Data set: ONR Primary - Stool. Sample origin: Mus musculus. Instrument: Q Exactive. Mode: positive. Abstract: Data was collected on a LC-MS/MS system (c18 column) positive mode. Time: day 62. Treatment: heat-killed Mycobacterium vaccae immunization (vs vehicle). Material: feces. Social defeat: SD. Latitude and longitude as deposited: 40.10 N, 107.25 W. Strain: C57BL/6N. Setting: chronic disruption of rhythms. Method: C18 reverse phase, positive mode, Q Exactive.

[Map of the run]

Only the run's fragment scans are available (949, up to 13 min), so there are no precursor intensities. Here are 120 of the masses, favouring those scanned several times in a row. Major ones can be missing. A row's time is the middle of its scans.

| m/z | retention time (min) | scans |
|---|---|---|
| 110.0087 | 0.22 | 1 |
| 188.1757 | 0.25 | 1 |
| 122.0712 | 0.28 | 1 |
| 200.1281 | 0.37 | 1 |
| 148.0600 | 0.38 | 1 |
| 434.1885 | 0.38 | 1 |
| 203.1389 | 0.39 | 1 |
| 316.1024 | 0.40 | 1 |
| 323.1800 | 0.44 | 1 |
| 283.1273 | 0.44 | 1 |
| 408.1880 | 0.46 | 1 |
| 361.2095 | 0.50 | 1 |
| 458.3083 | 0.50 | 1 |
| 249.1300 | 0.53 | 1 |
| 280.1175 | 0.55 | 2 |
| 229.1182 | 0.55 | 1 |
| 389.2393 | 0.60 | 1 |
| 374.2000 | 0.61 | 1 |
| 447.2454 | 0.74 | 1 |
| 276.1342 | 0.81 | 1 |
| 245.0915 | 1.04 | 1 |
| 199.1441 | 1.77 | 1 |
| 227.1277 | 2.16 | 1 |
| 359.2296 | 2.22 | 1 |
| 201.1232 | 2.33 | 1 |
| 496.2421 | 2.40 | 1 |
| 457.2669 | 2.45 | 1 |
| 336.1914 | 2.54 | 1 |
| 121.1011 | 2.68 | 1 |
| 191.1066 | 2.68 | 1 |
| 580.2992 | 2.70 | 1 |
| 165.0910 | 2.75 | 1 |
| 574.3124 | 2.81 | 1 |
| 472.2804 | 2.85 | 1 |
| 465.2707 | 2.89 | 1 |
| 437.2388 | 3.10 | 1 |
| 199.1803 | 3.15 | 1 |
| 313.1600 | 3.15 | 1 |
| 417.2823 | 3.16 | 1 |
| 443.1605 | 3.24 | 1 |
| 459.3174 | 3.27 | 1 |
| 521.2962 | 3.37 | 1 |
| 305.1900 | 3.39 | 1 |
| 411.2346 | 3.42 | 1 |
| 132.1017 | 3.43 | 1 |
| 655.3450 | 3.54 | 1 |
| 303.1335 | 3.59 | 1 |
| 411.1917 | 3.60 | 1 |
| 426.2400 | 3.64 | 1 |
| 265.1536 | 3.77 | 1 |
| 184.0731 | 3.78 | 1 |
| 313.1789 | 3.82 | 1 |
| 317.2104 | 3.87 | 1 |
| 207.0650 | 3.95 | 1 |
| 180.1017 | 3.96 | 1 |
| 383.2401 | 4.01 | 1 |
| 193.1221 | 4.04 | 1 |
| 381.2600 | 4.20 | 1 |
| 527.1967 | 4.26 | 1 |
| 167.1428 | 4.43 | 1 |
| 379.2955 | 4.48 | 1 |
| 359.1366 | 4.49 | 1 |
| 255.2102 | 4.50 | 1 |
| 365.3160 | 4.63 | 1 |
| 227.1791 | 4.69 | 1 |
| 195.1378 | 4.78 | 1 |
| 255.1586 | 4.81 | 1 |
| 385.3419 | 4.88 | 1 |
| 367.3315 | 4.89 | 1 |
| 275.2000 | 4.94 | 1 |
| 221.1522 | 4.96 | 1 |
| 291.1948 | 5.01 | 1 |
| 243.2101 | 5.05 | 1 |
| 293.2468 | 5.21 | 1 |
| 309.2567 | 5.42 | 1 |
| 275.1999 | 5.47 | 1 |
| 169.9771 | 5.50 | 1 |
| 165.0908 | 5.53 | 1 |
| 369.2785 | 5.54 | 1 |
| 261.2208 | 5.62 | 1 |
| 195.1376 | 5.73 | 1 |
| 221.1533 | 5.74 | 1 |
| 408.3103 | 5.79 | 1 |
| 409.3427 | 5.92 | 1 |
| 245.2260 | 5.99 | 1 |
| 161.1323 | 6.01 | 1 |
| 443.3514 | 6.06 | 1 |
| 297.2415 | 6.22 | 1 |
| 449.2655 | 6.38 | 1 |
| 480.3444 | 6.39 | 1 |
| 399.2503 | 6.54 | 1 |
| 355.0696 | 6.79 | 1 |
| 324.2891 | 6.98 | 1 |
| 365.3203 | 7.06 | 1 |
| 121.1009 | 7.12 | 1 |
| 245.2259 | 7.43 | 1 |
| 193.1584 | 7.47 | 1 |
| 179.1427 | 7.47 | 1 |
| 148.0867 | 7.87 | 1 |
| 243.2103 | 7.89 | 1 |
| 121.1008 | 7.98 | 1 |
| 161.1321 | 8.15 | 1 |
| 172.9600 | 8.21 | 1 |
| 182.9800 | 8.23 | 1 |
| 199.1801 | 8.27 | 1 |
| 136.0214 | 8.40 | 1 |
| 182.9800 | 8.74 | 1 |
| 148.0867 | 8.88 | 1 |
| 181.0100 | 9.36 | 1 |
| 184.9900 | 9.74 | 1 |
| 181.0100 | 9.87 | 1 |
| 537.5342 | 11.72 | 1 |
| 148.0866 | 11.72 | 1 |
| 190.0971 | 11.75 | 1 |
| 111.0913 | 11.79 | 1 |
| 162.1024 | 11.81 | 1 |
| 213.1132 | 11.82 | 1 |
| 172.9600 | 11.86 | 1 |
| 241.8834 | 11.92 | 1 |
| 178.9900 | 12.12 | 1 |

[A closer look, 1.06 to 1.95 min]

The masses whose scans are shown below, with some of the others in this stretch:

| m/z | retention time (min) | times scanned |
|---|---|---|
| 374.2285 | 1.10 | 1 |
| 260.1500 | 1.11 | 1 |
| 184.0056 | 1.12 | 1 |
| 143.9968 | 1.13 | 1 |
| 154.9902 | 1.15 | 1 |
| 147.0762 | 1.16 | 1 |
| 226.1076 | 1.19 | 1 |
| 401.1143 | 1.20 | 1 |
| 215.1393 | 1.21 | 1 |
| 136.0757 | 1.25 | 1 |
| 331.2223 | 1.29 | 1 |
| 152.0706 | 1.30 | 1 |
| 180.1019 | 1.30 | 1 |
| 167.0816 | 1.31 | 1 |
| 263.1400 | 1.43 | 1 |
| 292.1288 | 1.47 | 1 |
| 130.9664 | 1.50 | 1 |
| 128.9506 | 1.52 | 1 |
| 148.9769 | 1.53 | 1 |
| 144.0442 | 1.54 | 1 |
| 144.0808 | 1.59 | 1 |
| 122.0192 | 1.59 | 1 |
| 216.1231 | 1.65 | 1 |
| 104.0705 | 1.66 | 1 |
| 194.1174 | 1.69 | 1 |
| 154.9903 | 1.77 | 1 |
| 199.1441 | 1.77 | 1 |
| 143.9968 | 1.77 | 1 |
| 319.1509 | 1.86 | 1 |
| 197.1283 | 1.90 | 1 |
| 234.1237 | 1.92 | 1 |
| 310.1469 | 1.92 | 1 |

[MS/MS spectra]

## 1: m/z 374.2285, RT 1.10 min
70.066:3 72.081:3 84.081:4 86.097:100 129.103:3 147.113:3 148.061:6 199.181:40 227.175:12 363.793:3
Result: Tentatively Ile-Ile-Glu, CCC(C)C(N)C(=O)NC(C(=O)NC(CCC(=O)O)C(=O)O)C(C)CC or a related isomer (C17H31N3O6, [M+H]+). Estimated probability 0.51.
Possible structures for C17H31N3O6 [M+H]+ (probability): Ile-Ile-Glu, CCC(C)C(N)C(=O)NC(C(=O)NC(CCC(=O)O)C(=O)O)C(C)CC 0.13; Leu-Leu-Glu, CC(C)CC(N)C(=O)NC(CC(C)C)C(=O)NC(CCC(=O)O)C(=O)O 0.10; Ile-Leu-Glu, CCC(C)C(N)C(=O)NC(CC(C)C)C(=O)NC(CCC(=O)O)C(=O)O 0.07; Leu-Ile-Glu, CCC(C)C(NC(=O)C(N)CC(C)C)C(=O)NC(CCC(=O)O)C(=O)O 0.05; none of these 0.65
Peak formulas, by exact mass: 84.081 = C5H10N+; 86.097 = C5H12N+; 148.061 = C5H10NO4+; 199.181 = C11H23N2O+; 227.175 = C12H23N2O2+

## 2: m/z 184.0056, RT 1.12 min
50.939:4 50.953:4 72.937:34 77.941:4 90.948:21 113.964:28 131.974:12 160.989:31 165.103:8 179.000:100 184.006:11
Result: Reads as inorganic or metal-containing ion. Estimated probability 0.80.

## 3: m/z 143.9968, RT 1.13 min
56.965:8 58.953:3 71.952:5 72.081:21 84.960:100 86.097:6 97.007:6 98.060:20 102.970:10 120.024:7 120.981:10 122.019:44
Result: Reads as inorganic or metal-containing ion. A better scan would help confirm this. Estimated probability 0.78.

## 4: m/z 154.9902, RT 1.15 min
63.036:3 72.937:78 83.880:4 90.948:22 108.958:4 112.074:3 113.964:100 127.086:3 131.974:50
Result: Reads as inorganic or metal-containing ion. Estimated probability 0.80.

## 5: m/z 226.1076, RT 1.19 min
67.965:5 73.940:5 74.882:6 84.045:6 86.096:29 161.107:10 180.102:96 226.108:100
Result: Best ion formula, uncertain: C11H16NO4+. Estimated probability 0.78. Likely class: Carboxylic acids and derivatives.
Peak formulas, by exact mass: 84.045 = C4H6NO+; 86.096 = C5H12N+; 180.102 = C10H14NO2+ loss of CH2O2; 226.108 = C11H16NO4+ (precursor)

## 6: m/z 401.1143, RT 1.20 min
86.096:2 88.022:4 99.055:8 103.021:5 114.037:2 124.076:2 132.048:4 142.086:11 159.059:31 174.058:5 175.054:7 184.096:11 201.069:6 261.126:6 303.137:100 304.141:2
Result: [M+H]+ of C13H25N2O8PS, probably S-acetylphosphopantotheine, CC(=O)SCCNC(=O)CCNC(=O)C(O)C(C)(C)COP(=O)(O)O. Estimated probability 0.70. Likely class: Carboxylic acids and derivatives.
Possible structures for C13H25N2O8PS [M+H]+ (probability): S-acetylphosphopantotheine, CC(=O)SCCNC(=O)CCNC(=O)C(O)C(C)(C)COP(=O)(O)O 0.70; none of these 0.30
Peak formulas, by exact mass: 88.022 = C3H6NS+; 99.055 = C4H7N2O+; 103.021 = C4H7OS+ (*CCSC(C)=O); 132.048 = C5H10NOS+; 142.086 = C7H12NO2+; 159.059 = C6H11N2OS+; 174.058 = C7H12NO2S+ (*CCC(=O)NCCSC(C)=O); 175.054 = C6H11N2O2S+; 184.096 = C9H14NO3+; 201.069 = C8H13N2O2S+; 303.137 = C13H23N2O4S+ (*CC(C)(C)C(O)C(=O)NCCC(=O)NCCSC(C)=O)

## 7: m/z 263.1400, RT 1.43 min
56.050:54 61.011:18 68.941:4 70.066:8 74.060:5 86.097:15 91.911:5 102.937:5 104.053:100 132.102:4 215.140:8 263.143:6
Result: By mass alone: 86.097 C5H12N+, 74.060 C3H8NO+, 70.066 C4H8N+, 56.050 C3H6N+. Possible markers: 86.097 (leucine or isoleucine immonium). No formula scored well. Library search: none.

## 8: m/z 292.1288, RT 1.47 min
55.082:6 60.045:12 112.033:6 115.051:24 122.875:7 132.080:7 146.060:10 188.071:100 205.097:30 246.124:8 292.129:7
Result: Likely NC(CO)C(=O)NC(Cc1c[nH]c2ccccc12)C(=O)O or a close isomer (C14H17N3O4, [M+H]+). Estimated probability 0.71. Likely class: Carboxylic acids and derivatives.
Peak formulas, by exact mass: 60.045 = C2H6NO+; 115.051 = C4H7N2O2+; 132.080 = C9H10N+; 146.060 = C9H8NO+; 188.071 = C11H10NO2+; 205.097 = C11H13N2O2+ loss of C3H5NO2; 246.124 = C13H16N3O2+ loss of CH2O2; 292.129 = C14H18N3O4+ (precursor)

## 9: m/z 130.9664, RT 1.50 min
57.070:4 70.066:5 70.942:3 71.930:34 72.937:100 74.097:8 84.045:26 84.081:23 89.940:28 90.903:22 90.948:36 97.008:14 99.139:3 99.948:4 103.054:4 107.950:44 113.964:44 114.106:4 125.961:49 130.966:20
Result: Reads as inorganic or metal-containing ion. Estimated probability 0.80.

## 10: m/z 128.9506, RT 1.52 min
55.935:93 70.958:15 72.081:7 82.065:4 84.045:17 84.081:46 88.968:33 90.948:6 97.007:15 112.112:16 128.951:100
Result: Reads as inorganic or metal-containing ion. Estimated probability 0.80.

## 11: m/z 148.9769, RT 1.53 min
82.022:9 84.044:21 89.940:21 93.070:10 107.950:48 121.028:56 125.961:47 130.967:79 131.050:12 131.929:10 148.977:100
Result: Reads as inorganic or metal-containing ion. Estimated probability 0.80.

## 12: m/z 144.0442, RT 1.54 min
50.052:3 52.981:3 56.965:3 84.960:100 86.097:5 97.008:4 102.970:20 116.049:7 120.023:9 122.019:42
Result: Best ion formula, uncertain: C9H6NO+. A better scan would help confirm this. Much of the strong signal is not assigned to this ion.

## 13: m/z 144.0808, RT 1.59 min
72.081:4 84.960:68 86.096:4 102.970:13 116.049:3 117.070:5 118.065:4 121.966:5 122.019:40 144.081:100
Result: Best ion formula, uncertain: C10H10N+. Much of the strong signal is not assigned to this ion.

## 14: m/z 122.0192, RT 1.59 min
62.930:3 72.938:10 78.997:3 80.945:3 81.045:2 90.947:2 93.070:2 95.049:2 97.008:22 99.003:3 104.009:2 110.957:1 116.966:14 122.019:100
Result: Losses from the precursor: H2O to 104.009. No formula scored well. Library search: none.

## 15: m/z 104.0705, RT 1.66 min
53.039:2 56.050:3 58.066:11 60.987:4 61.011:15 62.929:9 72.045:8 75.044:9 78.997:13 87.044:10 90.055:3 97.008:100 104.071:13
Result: C4H10NO2+; most likely C4H9NO2 as [M+H]+. No structure assigned. Much of the strong signal is not assigned to this ion.

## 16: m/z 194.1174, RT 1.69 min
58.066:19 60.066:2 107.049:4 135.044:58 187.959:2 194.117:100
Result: Tentatively (4-carboxyphenyl)methyl-trimethylazanium, C[N+](C)(C)Cc1ccc(C(=O)O)cc1 (C11H16NO2, [M]+). Estimated probability 0.58.
Possible structures for C11H16NO2 [M]+ (probability): (4-carboxyphenyl)methyl-trimethylazanium, C[N+](C)(C)Cc1ccc(C(=O)O)cc1 0.58; (3-carboxyphenyl)methyl-trimethylazanium, C[N+](C)(C)Cc1cccc(C(=O)O)c1 0.06; none of these 0.36
Peak formulas, by exact mass: 58.066 = C3H8N+; 107.049 = C7H7O+ loss of C4H9NO; 135.044 = C8H7O2+ loss of C3H9N; 194.117 = C11H16NO2+ (precursor)

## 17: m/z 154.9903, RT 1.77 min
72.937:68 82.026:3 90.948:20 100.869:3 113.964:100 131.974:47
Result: Reads as inorganic or metal-containing ion. Estimated probability 0.80.

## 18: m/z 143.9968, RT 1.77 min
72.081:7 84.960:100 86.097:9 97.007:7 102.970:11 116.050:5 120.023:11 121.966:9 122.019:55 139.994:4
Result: No formula scored well. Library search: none.

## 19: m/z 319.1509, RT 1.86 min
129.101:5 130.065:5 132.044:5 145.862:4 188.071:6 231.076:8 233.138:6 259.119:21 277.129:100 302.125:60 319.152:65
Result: Best ion formula, uncertain: C14H19N6O3+. Estimated probability 0.77.
Peak formulas, by exact mass: 129.101 = C6H13N2O+; 130.065 = C9H8N+; 132.044 = C8H6NO+; 188.071 = C11H10NO2+; 231.076 = C12H11N2O3+ loss of C2H8N4; 259.119 = C13H15N4O2+ loss of CH4N2O; 277.129 = C13H17N4O3+ loss of CH2N2; 302.125 = C14H16N5O3+ loss of NH3; 319.152 = C14H19N6O3+ (precursor)

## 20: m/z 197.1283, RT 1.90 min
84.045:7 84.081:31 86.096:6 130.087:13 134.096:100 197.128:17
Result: [M+H]+ of C10H16N2O2, probably alpha-Amino-1H-pyrrole-1-hexanoic acid, NC(CCCCn1cccc1)C(=O)O. Estimated probability 0.71. Likely class: Carboxylic acids and derivatives.
Possible structures for C10H16N2O2 [M+H]+ (probability): alpha-Amino-1H-pyrrole-1-hexanoic acid, NC(CCCCn1cccc1)C(=O)O 0.71; none of these 0.29
Peak formulas, by exact mass: 84.045 = C4H6NO+; 84.081 = C5H10N+; 86.096 = C5H12N+; 130.087 = C6H12NO2+ (*CCCCC(N)C(=O)O); 134.096 = C9H12N+ loss of CH5NO2; 197.128 = C10H17N2O2+ (precursor)

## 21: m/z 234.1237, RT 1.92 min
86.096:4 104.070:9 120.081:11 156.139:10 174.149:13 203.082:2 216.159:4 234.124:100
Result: Losses from the precursor: CH5N to 203.082. By mass alone: 156.139 C9H18NO+, 120.081 C8H10N+, 104.070 C4H10NO2+, 86.096 C5H12N+. Possible markers: 120.081 (phenylalanine immonium), 86.096 (leucine or isoleucine immonium). No formula scored well. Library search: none.

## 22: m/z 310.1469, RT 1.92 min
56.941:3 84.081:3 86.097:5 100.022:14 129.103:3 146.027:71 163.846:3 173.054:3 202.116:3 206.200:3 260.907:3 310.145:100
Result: Formula candidates: C16H24NO3S+, score 0.68. Top candidate: [M+H]+ of C16H23NO3S. Under C16H24NO3S+: assigned product ions: 146.027 C5H8NO2S+, 100.022 C4H6NS+, 86.097 C5H12N+, 84.081 C5H10N+. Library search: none.

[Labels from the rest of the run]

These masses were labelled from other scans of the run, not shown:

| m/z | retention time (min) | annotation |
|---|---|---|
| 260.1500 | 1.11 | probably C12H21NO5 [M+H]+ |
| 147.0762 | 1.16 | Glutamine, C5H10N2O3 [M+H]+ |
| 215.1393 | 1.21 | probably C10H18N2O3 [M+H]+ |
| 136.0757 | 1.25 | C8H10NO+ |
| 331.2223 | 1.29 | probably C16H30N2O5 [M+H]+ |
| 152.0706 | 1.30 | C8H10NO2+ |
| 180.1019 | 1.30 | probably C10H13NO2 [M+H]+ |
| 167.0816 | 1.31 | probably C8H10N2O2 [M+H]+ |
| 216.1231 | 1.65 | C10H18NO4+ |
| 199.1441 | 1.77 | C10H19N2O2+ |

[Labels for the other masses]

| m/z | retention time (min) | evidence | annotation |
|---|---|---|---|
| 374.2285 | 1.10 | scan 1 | tentatively Ile-Ile-Glu or an isomer, C17H31N3O6 [M+H]+ |
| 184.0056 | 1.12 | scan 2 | probably an inorganic or metal-containing ion |
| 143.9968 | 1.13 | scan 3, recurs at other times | probably an inorganic or metal-containing ion (perhaps background, or a peak's tail) |
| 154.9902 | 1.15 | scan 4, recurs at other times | probably an inorganic or metal-containing ion (perhaps background, or a peak's tail) |
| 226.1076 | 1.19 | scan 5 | tentatively C11H16NO4+ |
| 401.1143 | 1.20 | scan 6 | likely S-acetylphosphopantotheine, C13H25N2O8PS [M+H]+ |
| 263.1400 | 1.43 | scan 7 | unknown |
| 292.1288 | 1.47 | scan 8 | likely NC(CO)C(=O)NC(Cc1c[nH]c2ccccc12)C(=O)O or an isomer, C14H17N3O4 [M+H]+ |
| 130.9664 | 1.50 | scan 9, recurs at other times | probably an inorganic or metal-containing ion (perhaps background, or a peak's tail) |
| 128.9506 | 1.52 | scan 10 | probably an inorganic or metal-containing ion |
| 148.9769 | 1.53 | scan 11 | probably an inorganic or metal-containing ion |
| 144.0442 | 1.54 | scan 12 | tentatively C9H6NO+ (the spectrum may be mixed) |
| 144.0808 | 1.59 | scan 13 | tentatively C10H10N+ (the spectrum may be mixed) |
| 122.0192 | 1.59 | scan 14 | unknown |
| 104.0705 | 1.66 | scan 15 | probably C4H9NO2 [M+H]+ (the spectrum may be mixed) |
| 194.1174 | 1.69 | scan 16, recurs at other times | tentatively (4-carboxyphenyl)methyl-trimethylazanium, C11H16NO2 [M]+, usually a lab contaminant (perhaps background, or a peak's tail) |
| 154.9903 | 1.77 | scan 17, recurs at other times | probably an inorganic or metal-containing ion (perhaps background, or a peak's tail) |
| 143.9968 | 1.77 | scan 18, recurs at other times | unknown (perhaps background, or a peak's tail) |
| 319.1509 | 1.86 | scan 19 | tentatively C14H19N6O3+ |
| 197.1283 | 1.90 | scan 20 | likely alpha-Amino-1H-pyrrole-1-hexanoic acid, C10H16N2O2 [M+H]+ |
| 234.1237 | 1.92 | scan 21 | unknown |
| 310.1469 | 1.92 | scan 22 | unknown |